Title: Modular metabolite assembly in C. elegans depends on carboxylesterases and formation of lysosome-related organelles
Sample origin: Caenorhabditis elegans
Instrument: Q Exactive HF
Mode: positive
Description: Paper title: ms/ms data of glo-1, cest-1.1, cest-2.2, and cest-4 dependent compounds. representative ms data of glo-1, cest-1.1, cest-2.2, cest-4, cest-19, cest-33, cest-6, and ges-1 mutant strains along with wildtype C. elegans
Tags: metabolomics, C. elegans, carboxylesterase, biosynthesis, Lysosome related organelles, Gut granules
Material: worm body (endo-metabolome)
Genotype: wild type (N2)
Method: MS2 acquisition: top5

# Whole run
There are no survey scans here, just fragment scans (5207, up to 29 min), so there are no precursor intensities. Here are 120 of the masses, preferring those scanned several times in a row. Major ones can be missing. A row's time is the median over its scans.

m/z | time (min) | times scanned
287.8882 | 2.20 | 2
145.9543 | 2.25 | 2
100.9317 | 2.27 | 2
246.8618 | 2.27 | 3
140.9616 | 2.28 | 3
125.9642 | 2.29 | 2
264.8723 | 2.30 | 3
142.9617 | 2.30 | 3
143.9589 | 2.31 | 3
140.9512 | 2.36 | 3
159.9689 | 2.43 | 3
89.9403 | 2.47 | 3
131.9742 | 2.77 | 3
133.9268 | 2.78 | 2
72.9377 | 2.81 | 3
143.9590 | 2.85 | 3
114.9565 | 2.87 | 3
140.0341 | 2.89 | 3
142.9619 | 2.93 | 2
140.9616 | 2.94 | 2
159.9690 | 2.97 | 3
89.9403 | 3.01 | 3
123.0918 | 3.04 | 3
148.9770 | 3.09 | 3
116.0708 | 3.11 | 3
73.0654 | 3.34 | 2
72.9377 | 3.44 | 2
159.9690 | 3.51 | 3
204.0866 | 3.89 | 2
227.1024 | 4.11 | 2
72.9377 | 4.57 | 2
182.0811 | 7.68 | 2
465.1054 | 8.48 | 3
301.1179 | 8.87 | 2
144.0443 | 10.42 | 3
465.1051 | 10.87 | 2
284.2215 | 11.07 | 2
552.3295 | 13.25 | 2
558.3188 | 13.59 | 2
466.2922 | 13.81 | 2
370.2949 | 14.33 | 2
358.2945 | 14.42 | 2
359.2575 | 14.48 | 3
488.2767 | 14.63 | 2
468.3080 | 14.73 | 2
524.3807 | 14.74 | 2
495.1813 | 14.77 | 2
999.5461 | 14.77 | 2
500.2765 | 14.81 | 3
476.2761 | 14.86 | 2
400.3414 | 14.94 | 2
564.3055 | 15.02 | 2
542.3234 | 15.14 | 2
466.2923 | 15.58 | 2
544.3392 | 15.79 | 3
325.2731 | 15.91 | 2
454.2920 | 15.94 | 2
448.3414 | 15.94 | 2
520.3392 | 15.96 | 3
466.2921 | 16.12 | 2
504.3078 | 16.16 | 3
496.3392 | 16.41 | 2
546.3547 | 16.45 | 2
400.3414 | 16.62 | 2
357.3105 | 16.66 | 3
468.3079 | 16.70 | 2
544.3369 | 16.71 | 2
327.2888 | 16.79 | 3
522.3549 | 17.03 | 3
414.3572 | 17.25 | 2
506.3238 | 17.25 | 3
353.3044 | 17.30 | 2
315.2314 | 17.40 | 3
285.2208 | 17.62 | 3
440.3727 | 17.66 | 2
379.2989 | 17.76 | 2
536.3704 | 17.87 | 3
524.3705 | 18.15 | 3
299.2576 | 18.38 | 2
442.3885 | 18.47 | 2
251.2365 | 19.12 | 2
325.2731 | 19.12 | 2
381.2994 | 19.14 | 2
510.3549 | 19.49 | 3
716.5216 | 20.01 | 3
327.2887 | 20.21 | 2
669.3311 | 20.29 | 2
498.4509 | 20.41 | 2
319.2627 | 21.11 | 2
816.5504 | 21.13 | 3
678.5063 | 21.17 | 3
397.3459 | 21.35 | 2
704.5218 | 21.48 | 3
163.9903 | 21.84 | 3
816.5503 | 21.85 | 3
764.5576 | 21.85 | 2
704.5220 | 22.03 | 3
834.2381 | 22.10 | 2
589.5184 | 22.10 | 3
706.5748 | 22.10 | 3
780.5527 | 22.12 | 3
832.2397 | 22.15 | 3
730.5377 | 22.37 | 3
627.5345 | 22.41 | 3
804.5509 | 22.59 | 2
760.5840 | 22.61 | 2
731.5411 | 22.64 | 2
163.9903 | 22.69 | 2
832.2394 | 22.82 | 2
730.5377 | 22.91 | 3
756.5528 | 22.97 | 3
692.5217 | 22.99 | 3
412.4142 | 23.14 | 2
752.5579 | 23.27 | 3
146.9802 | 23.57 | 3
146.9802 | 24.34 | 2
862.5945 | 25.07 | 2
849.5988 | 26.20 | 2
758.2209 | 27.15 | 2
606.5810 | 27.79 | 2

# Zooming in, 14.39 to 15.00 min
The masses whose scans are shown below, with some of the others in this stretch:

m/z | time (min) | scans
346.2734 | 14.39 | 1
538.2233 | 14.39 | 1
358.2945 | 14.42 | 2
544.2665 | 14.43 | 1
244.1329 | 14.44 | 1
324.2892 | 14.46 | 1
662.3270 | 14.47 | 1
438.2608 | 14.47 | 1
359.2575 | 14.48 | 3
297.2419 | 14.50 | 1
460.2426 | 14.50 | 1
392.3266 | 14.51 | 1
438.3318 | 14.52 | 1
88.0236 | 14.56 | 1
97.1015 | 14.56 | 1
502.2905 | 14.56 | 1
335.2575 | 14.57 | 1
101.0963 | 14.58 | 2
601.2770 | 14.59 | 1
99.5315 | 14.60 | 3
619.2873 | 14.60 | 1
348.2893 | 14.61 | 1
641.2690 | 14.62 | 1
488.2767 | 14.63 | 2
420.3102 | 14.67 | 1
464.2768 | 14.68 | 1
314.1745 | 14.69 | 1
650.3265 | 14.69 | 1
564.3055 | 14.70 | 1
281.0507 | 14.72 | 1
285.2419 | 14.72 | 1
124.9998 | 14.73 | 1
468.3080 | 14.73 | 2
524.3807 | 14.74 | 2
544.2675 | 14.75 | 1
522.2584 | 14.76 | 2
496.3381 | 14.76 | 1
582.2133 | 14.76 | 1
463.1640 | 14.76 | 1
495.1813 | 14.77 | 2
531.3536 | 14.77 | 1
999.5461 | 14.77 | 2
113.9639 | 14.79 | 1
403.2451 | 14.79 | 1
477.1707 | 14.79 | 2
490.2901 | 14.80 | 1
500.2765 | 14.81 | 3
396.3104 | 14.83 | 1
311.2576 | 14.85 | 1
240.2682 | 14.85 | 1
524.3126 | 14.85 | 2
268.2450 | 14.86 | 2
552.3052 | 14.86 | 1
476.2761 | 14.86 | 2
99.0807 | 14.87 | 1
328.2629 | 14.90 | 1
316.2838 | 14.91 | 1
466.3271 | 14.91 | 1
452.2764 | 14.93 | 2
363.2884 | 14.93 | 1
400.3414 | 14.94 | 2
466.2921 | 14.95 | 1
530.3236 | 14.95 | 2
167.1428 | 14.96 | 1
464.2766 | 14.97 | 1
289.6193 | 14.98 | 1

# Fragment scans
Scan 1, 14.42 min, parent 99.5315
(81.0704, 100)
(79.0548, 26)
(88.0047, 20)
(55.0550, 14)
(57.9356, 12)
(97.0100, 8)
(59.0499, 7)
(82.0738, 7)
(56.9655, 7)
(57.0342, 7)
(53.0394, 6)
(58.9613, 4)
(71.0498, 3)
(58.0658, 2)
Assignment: Not annotated.

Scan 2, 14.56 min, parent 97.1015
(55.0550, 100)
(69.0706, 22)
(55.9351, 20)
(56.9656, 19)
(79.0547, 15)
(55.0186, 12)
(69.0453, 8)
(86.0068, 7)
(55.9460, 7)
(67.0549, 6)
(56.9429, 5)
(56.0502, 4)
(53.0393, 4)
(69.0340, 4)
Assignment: Best ion formula, uncertain: C7H13+. Another ion of the same compound would help confirm this. (p = 0.83).
Peak formulas, by exact mass:
- m/z 55.0550 C4H7+ (C3H6 lost)
- m/z 67.0549 C5H7+ (C2H6 lost)
- m/z 69.0706 C5H9+ (C2H4 lost)

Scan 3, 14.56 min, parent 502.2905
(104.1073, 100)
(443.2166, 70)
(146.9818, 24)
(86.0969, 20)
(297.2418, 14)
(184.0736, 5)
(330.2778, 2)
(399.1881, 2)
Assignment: Ion C23H46NNaO7P+, likely [M+Na]+ of C23H46NO7P; structure open. (p = 0.97). Class: Glycerophospholipids.
Peak formulas, by exact mass:
- m/z 86.0969 C5H12N+
- m/z 104.1073 C5H14NO+
- m/z 146.9818 C2H5NaO4P+
- m/z 297.2418 C16H34NaO3+

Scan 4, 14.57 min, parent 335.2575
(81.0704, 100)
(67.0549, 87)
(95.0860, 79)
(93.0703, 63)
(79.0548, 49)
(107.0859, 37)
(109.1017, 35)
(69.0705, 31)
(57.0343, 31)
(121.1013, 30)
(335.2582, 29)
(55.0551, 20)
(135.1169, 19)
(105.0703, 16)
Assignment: A weak lead: MG 18:3, C21H36O4, [M+H-H2O]+. (p = 0.59).
Peak formulas, by exact mass:
- m/z 55.0551 C4H7+
- m/z 57.0343 C3H5O+
- m/z 67.0549 C5H7+
- m/z 69.0705 C5H9+
- m/z 79.0548 C6H7+
- m/z 81.0704 C6H9+
- m/z 93.0703 C7H9+
- m/z 95.0860 C7H11+
- m/z 105.0703 C8H9+
- m/z 107.0859 C8H11+
- m/z 109.1017 C8H13+
- m/z 121.1013 C9H13+
- m/z 135.1169 C10H15+
- m/z 335.2582 C21H35O3+ precursor

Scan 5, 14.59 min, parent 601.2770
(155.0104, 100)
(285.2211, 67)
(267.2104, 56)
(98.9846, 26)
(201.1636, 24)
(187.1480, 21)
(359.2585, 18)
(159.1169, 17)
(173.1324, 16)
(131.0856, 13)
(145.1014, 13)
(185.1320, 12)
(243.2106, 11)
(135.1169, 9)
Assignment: Best ion formula, uncertain: C29H46O11P+. (p = 0.68).
Peak formulas, by exact mass:
- m/z 98.9846 H4O4P+
- m/z 131.0856 C10H11+
- m/z 135.1169 C10H15+
- m/z 145.1014 C11H13+
- m/z 155.0104 C3H8O5P+
- m/z 159.1169 C12H15+
- m/z 173.1324 C13H17+
- m/z 187.1480 C14H19+
- m/z 201.1636 C15H21+
- m/z 243.2106 C18H27+
- m/z 359.2585 C23H35O3+

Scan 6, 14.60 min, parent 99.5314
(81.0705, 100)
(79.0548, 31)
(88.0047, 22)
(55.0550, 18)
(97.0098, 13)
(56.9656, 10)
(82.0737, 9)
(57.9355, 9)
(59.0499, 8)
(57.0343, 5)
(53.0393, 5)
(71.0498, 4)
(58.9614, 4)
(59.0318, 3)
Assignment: Not annotated.

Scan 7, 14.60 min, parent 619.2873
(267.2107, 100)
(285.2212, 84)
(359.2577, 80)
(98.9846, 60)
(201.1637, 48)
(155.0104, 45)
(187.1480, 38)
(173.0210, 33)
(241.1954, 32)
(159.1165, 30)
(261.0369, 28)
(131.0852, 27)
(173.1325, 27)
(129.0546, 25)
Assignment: Probably LPI 20:5, C29H47O12P, as [M+H]+. (p = 0.78).
Peak formulas, by exact mass:
- m/z 98.9846 H4O4P+
- m/z 129.0546 C6H9O3+
- m/z 131.0852 C10H11+
- m/z 155.0104 C3H8O5P+
- m/z 159.1165 C12H15+
- m/z 173.0210 C3H10O6P+
- m/z 173.1325 C13H17+
- m/z 187.1480 C14H19+
- m/z 201.1637 C15H21+
- m/z 241.1954 C18H25+
- m/z 267.2107 C20H27+

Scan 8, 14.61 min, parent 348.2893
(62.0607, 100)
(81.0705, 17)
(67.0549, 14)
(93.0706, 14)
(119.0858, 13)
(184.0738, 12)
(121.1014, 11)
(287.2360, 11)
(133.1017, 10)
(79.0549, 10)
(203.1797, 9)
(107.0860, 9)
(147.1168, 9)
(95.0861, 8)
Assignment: NAE 20:4, C22H37NO2, [M+H]+; N-acylethanolamine by its class-specific fragments. The chain is known only by its carbons and double bonds.
Peak formulas, by exact mass:
- m/z 62.0607 C2H8NO+
- m/z 67.0549 C5H7+
- m/z 79.0549 C6H7+
- m/z 81.0705 C6H9+
- m/z 93.0706 C7H9+
- m/z 95.0861 C7H11+
- m/z 107.0860 C8H11+
- m/z 119.0858 C9H11+
- m/z 121.1014 C9H13+
- m/z 133.1017 C10H13+
- m/z 147.1168 C11H15+
- m/z 203.1797 C15H23+ (C7H15NO2 lost)

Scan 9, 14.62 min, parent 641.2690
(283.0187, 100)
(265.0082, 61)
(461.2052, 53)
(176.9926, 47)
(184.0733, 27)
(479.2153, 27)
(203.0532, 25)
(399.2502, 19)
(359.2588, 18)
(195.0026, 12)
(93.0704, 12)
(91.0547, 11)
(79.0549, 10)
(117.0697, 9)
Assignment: Appears at about the same time as scan 7, and together they fit one molecule, C29H47O12P, as [M+H]+ there and [M+Na]+ here. So this ion is probably C29H47NaO12P+.

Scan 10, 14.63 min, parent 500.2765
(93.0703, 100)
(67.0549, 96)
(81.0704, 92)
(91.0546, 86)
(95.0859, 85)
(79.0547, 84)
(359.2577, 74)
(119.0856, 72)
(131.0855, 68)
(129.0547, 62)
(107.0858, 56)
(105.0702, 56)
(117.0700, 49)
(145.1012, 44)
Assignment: Level 3: LPE 20:5 | C25H42NO7P | [M+H]+.
Peak formulas, by exact mass:
- m/z 67.0549 C5H7+
- m/z 79.0547 C6H7+
- m/z 81.0704 C6H9+
- m/z 91.0546 C7H7+
- m/z 93.0703 C7H9+
- m/z 95.0859 C7H11+
- m/z 105.0702 C8H9+
- m/z 107.0858 C8H11+
- m/z 117.0700 C9H9+
- m/z 119.0856 C9H11+
- m/z 129.0547 C6H9O3+
- m/z 131.0855 C10H11+
- m/z 145.1012 C11H13+

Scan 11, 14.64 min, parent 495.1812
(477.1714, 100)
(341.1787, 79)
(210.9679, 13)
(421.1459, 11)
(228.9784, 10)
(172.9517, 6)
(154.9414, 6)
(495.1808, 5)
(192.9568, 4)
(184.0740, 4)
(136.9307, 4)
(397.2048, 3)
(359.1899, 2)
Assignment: Formula candidates: C26H32NaO6S+, score 0.13.

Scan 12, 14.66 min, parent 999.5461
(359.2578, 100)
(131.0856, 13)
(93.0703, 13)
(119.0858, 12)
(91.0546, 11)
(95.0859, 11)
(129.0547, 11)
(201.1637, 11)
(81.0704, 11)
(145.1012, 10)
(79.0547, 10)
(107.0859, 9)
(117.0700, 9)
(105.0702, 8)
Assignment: Best ion formula, uncertain: C50H85N2O14P2+. (p = 0.88). Class: Glycerophospholipids. Another ion of the same compound would help confirm this.
Peak formulas, by exact mass:
- m/z 79.0547 C6H7+
- m/z 81.0704 C6H9+
- m/z 91.0546 C7H7+
- m/z 93.0703 C7H9+
- m/z 95.0859 C7H11+
- m/z 105.0702 C8H9+
- m/z 107.0859 C8H11+
- m/z 117.0700 C9H9+
- m/z 119.0858 C9H11+
- m/z 129.0547 C6H9O3+
- m/z 131.0856 C10H11+
- m/z 145.1012 C11H13+
- m/z 201.1637 C15H21+

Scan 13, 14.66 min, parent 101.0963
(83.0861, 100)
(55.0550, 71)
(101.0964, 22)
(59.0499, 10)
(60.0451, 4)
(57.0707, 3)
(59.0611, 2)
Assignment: Ion C6H13O+, likely [M+H]+ of C6H12O; structure open. (p = 0.89).
Ranked candidates for C6H12O [M+H]+:
- Ethyl isopropyl ketone, CCC(=O)C(C)C 12%
- Methyl isobutyl ketone, CC(=O)CC(C)C 3%
- other 85%
Peak formulas, by exact mass:
- m/z 55.0550 C4H7+ (C2H6O lost)
- m/z 59.0499 C3H7O+ (C3H6 lost)
- m/z 83.0861 C6H11+ (H2O lost)
- m/z 101.0964 C6H13O+ precursor

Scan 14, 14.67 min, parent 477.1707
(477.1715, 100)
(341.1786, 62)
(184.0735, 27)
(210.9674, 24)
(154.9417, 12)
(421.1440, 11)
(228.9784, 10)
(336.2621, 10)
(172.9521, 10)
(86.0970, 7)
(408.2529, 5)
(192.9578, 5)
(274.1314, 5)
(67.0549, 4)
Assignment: Fragments with one fitting formula: 86.0970 C5H12N+, 67.0549 C5H7+.

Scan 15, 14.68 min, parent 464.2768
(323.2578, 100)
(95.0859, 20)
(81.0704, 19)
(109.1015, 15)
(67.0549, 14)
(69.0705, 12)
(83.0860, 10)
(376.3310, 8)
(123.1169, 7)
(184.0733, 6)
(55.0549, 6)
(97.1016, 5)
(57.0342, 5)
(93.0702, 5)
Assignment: Composition C22H43NO7P+; not identified further.

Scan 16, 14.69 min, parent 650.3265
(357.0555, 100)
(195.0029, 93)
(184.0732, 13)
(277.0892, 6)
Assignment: Formula candidates: C28H54NNaO12P+, score 0.18.

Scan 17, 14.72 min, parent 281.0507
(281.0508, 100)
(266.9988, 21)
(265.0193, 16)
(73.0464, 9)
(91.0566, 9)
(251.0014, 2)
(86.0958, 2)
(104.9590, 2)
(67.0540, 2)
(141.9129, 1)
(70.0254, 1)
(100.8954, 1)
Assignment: Likely siloxane background ion. (p = 0.95)

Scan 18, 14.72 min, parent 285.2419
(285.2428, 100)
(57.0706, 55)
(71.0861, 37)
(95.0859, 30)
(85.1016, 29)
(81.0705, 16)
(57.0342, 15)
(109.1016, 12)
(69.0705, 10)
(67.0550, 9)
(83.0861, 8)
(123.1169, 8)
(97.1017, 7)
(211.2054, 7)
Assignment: Ion C17H33O3+, likely [M+H-H2O]+ of C17H34O4; structure open. (p = 0.86). Class: Glycerolipids.
Peak formulas, by exact mass:
- m/z 57.0342 C3H5O+
- m/z 57.0706 C4H9+
- m/z 67.0550 C5H7+
- m/z 69.0705 C5H9+
- m/z 71.0861 C5H11+
- m/z 81.0705 C6H9+
- m/z 83.0861 C6H11+
- m/z 85.1016 C6H13+
- m/z 95.0859 C7H11+ (C10H22O3 lost)
- m/z 97.1017 C7H13+ (C10H20O3 lost)
- m/z 109.1016 C8H13+ (C9H20O3 lost)
- m/z 123.1169 C9H15+ (C8H18O3 lost)
- m/z 211.2054 C14H27O+ (C3H6O2 lost)
- m/z 285.2428 C17H33O3+ precursor

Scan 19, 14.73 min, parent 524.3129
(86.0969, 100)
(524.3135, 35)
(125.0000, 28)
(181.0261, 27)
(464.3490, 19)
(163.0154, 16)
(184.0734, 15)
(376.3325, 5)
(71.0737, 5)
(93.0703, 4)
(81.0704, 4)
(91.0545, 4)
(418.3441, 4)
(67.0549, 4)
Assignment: Best ion formula, uncertain: C28H47NO6P+. (p = 0.61).
Ranked candidates for C28H47NO6P [M]+:
- CCC=CCC=CCC=CCC=CCC=CCCCC(=O)OC=CCOP(=O)(O)OCC[N+](C)(C)C 24%
- other 76%
Peak formulas, by exact mass:
- m/z 81.0704 C6H9+
- m/z 86.0969 C5H12N+
- m/z 93.0703 C7H9+
- m/z 125.0000 C2H6O4P+
- m/z 163.0154 C5H8O4P+
- m/z 181.0261 C5H10O5P+
- m/z 184.0734 C5H15NO4P+
- m/z 524.3135 C28H47NO6P+ precursor

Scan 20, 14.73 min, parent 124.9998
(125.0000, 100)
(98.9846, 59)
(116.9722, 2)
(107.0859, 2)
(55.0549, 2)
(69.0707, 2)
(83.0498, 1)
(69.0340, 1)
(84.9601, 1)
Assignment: Likely inorganic or metal-containing ion. This scan alone may not settle the call. (p = 0.77)

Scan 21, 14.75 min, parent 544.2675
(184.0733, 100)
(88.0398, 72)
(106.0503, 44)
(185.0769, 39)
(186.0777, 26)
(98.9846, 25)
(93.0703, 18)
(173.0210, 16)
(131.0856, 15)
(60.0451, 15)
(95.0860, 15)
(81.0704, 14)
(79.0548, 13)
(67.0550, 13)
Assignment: Probably LPS 20:5, C26H42NO9P, as [M+H]+. (p = 0.75).
Peak formulas, by exact mass:
- m/z 60.0451 C2H6NO+
- m/z 67.0550 C5H7+
- m/z 79.0548 C6H7+
- m/z 81.0704 C6H9+
- m/z 88.0398 C3H6NO2+
- m/z 93.0703 C7H9+
- m/z 95.0860 C7H11+
- m/z 98.9846 H4O4P+
- m/z 106.0503 C3H8NO3+
- m/z 131.0856 C10H11+
- m/z 173.0210 C3H10O6P+
- m/z 184.0733 C5H15NO4P+

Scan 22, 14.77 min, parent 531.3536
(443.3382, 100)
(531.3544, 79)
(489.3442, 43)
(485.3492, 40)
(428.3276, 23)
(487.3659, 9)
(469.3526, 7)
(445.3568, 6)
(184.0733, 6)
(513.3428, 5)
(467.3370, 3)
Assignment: Mass differences fit C2H2O to 489.3442, CH2O2 to 485.3492. Formula candidates: C29H47N4O5+, score 0.58. Top candidate: [M+H]+ of C29H46N4O5. Under C29H47N4O5+: fragments: 489.3442 C27H45N4O4+, 487.3659 C28H47N4O3+, 485.3492 C28H45N4O3+, 443.3382 C26H43N4O2+, 428.3276 C26H42N3O2+.

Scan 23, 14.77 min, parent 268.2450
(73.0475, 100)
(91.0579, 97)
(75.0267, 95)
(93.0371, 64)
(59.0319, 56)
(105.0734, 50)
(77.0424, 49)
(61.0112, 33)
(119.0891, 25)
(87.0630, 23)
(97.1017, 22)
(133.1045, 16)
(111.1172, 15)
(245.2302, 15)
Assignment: Unknown.

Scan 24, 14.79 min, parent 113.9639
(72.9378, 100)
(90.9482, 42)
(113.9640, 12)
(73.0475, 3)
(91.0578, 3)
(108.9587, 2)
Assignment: Probably not a sample metabolite as such: iron adduct ion, FeC2H4NO+. (p = 0.97)

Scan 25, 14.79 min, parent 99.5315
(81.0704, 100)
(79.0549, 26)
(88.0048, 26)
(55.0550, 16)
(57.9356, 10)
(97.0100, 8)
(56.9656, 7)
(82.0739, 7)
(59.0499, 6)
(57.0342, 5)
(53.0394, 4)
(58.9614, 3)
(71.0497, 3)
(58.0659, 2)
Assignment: Unassigned.

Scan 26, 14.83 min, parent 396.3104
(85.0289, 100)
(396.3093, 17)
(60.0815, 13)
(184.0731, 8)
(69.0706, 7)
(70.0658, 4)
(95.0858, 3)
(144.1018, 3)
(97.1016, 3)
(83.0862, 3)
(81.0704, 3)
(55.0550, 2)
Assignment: Composition C23H42NO4+; not identified further. (p = 1.00). Class: Fatty Acyls.
Peak formulas, by exact mass:
- m/z 60.0815 C3H10N+
- m/z 69.0706 C5H9+
- m/z 70.0658 C4H8N+
- m/z 85.0289 C4H5O2+
- m/z 396.3093 C23H42NO4+ precursor

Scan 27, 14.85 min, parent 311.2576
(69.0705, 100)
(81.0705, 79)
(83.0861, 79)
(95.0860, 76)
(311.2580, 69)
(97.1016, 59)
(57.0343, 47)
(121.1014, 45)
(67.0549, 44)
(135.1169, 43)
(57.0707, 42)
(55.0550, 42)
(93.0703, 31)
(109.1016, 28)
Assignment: Composition C19H35O3+; not identified further. (p = 1.00). Class: Glycerolipids. Possibly formed in the source.
Peak formulas, by exact mass:
- m/z 55.0550 C4H7+
- m/z 57.0343 C3H5O+
- m/z 57.0707 C4H9+
- m/z 67.0549 C5H7+
- m/z 69.0705 C5H9+
- m/z 81.0705 C6H9+
- m/z 83.0861 C6H11+
- m/z 93.0703 C7H9+
- m/z 95.0860 C7H11+
- m/z 97.1016 C7H13+
- m/z 109.1016 C8H13+
- m/z 121.1014 C9H13+ (C10H22O3 lost)
- m/z 135.1169 C10H15+ (C9H20O3 lost)
- m/z 311.2580 C19H35O3+ precursor

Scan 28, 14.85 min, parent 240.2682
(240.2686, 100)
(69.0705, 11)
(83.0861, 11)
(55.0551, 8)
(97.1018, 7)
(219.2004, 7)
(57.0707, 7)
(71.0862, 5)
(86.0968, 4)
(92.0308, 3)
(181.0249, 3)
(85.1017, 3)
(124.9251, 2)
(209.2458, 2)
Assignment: Ion C16H34N+, likely [M+H]+ of C16H33N; structure open. (p = 0.88).
Ranked candidates for C16H33N [M+H]+:
- 2-decyl-6-methylpiperidine, CCCCCCCCCCC1CCCC(C)N1 28%
- hexadec-7-en-1-amine, CCCCCCCCC=CCCCCCCN 9%
- other 63%
Peak formulas, by exact mass:
- m/z 55.0551 C4H7+ (C12H27N lost)
- m/z 57.0707 C4H9+ (C12H25N lost)
- m/z 69.0705 C5H9+ (C11H25N lost)
- m/z 71.0862 C5H11+ (C11H23N lost)
- m/z 83.0861 C6H11+ (C10H23N lost)
- m/z 85.1017 C6H13+ (C10H21N lost)
- m/z 86.0968 C5H12N+ (C11H22 lost)
- m/z 97.1018 C7H13+ (C9H21N lost)
- m/z 240.2686 C16H34N+ precursor

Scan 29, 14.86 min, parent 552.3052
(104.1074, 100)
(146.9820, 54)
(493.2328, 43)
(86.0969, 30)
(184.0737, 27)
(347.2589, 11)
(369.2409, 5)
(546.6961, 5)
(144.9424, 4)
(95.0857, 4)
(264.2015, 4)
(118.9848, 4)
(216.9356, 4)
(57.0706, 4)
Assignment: A weak lead: LPC 19:4, C27H48NO7P, [M+Na]+. Another ion of the same compound would help confirm this. (p = 0.77).
Peak formulas, by exact mass:
- m/z 86.0969 C5H12N+
- m/z 95.0857 C7H11+
- m/z 104.1074 C5H14NO+
- m/z 146.9820 C2H5NaO4P+
- m/z 347.2589 C22H35O3+
- m/z 493.2328 C24H39NaO7P+ (C3H9N lost)

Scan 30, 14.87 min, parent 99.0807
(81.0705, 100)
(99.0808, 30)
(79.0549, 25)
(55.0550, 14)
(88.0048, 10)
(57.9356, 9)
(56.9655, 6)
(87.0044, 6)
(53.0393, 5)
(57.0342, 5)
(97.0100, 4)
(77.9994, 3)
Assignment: Ion C6H11O+, likely [M+H]+ of C6H10O; structure open. (p = 0.79).
Ranked candidates for C6H10O [M+H]+:
- Cyclohexanone, O=C1CCCCC1 10%
- other 90%
Peak formulas, by exact mass:
- m/z 53.0393 C4H5+ (C2H6O lost)
- m/z 55.0550 C4H7+ (C2H4O lost)
- m/z 57.0342 C3H5O+ (C3H6 lost)
- m/z 81.0705 C6H9+ (H2O lost)
- m/z 99.0808 C6H11O+ precursor

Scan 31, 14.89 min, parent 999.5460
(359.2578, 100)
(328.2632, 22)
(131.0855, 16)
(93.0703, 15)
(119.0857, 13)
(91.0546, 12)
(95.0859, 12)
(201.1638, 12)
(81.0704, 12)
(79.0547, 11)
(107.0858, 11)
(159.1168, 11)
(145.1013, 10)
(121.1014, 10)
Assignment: Best ion formula, uncertain: C50H85N2O14P2+. Another ion of the same compound would help confirm this. (p = 0.77).
Peak formulas, by exact mass:
- m/z 79.0547 C6H7+
- m/z 81.0704 C6H9+
- m/z 91.0546 C7H7+
- m/z 93.0703 C7H9+
- m/z 95.0859 C7H11+
- m/z 107.0858 C8H11+
- m/z 119.0857 C9H11+
- m/z 121.1014 C9H13+
- m/z 131.0855 C10H11+
- m/z 145.1013 C11H13+
- m/z 159.1168 C12H15+
- m/z 201.1638 C15H21+

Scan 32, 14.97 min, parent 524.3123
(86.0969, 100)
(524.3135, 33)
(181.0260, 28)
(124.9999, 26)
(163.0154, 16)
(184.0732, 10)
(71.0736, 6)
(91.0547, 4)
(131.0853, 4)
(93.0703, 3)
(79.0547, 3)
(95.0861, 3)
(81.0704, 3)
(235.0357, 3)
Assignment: Best ion formula, uncertain: C28H47NO6P+. (p = 0.61).
Ranked candidates for C28H47NO6P [M]+:
- CCC=CCC=CCC=CCC=CCC=CCCCC(=O)OC=CCOP(=O)(O)OCC[N+](C)(C)C 24%
- other 76%
Peak formulas, by exact mass:
- m/z 86.0969 C5H12N+
- m/z 91.0547 C7H7+
- m/z 124.9999 C2H6O4P+
- m/z 163.0154 C5H8O4P+
- m/z 181.0260 C5H10O5P+
- m/z 184.0732 C5H15NO4P+
- m/z 524.3135 C28H47NO6P+ precursor

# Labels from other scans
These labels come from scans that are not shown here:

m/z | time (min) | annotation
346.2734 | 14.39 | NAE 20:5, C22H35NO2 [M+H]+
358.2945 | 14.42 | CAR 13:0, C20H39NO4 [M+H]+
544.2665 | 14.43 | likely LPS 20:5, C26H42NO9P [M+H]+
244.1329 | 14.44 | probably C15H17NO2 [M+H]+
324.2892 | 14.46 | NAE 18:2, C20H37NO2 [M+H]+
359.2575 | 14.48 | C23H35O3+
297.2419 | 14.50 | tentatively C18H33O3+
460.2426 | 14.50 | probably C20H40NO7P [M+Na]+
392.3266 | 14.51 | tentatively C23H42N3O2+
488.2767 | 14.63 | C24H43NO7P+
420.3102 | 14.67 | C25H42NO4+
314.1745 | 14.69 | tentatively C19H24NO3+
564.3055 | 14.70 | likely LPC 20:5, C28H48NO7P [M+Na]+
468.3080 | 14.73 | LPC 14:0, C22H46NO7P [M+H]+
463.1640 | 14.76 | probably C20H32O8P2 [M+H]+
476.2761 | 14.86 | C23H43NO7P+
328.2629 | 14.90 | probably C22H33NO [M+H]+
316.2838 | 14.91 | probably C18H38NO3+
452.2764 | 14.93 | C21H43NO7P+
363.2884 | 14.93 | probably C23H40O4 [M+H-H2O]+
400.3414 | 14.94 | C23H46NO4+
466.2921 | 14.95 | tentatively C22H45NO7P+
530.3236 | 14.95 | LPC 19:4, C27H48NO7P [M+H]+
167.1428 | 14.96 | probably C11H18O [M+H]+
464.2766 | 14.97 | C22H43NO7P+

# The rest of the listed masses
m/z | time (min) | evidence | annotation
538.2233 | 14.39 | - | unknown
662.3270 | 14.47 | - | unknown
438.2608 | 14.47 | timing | probably [M+H]+ of the molecule that gives 460.2426 (C20H40NO7P)
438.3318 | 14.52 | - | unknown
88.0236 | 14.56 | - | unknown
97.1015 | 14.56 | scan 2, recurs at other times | tentatively C7H13+ (perhaps background, or a peak's tail)
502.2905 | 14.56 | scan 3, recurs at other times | probably C23H46NO7P [M+Na]+ (perhaps background, or a peak's tail)
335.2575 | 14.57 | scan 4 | tentatively MG 18:3, C21H36O4 [M+H-H2O]+
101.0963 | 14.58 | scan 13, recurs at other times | probably C6H12O [M+H]+ (perhaps background, or a peak's tail)
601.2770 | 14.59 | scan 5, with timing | probably [M+H-H2O]+ of the molecule that gives 619.2873 (likely LPI 20:5)
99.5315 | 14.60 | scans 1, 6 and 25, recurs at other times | unknown (perhaps background, or a peak's tail)
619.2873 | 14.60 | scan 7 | likely LPI 20:5, C29H47O12P [M+H]+
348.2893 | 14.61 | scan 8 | NAE 20:4, C22H37NO2 [M+H]+
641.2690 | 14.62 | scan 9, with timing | probably [M+Na]+ of the molecule that gives 619.2873 (likely LPI 20:5)
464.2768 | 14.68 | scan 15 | probably C22H43NO7P+
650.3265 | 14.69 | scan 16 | unknown
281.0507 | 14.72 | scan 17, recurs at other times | probably a siloxane background ion (perhaps background, or a peak's tail)
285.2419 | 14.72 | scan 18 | probably C17H34O4 [M+H-H2O]+
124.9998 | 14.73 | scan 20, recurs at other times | probably an inorganic or metal-containing ion (perhaps background, or a peak's tail)
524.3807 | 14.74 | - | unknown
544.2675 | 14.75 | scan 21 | likely LPS 20:5, C26H42NO9P [M+H]+
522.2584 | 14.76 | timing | probably [M+Na]+ of the molecule that gives 500.2765 (LPE 20:5)
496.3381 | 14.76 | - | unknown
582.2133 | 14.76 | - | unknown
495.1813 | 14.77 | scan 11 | unknown
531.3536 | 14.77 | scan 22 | unknown
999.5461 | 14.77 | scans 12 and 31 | tentatively C50H85N2O14P2+
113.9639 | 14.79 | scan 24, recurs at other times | probably an iron adduct ion (perhaps background, or a peak's tail)
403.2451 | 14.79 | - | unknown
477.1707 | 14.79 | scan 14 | unknown
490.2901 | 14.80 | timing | probably [M+Na]+ of the molecule that gives 468.3080 (LPC 14:0)
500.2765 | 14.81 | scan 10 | LPE 20:5, C25H42NO7P [M+H]+
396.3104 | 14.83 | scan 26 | C23H42NO4+
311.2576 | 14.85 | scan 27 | C19H35O3+
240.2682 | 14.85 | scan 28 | probably C16H33N [M+H]+
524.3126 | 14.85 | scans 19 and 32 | tentatively C28H47NO6P+
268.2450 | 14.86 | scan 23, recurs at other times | unknown (perhaps background, or a peak's tail)
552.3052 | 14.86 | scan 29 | tentatively LPC 19:4, C27H48NO7P [M+Na]+
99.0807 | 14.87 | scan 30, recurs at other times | probably C6H10O [M+H]+ (perhaps background, or a peak's tail)
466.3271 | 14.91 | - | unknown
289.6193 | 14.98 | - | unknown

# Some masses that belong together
- At 14.50 min, 2 masses probably come from one molecule, C20H40NO7P: 460.2426 [M+Na]+ and 438.2608 [M+H]+.
- At 14.60 min, 3 masses probably come from one molecule, likely LPI 20:5 (C29H47O12P): 619.2873 [M+H]+, 641.2690 [M+Na]+ and 601.2770 [M+H-H2O]+.
- At 14.73 min, 2 masses probably come from one molecule, LPC 14:0 (C22H46NO7P): 468.3080 [M+H]+ and 490.2901 [M+Na]+.
- At 14.81 min, 2 masses probably come from one molecule, LPE 20:5 (C25H42NO7P): 500.2765 [M+H]+ and 522.2584 [M+Na]+.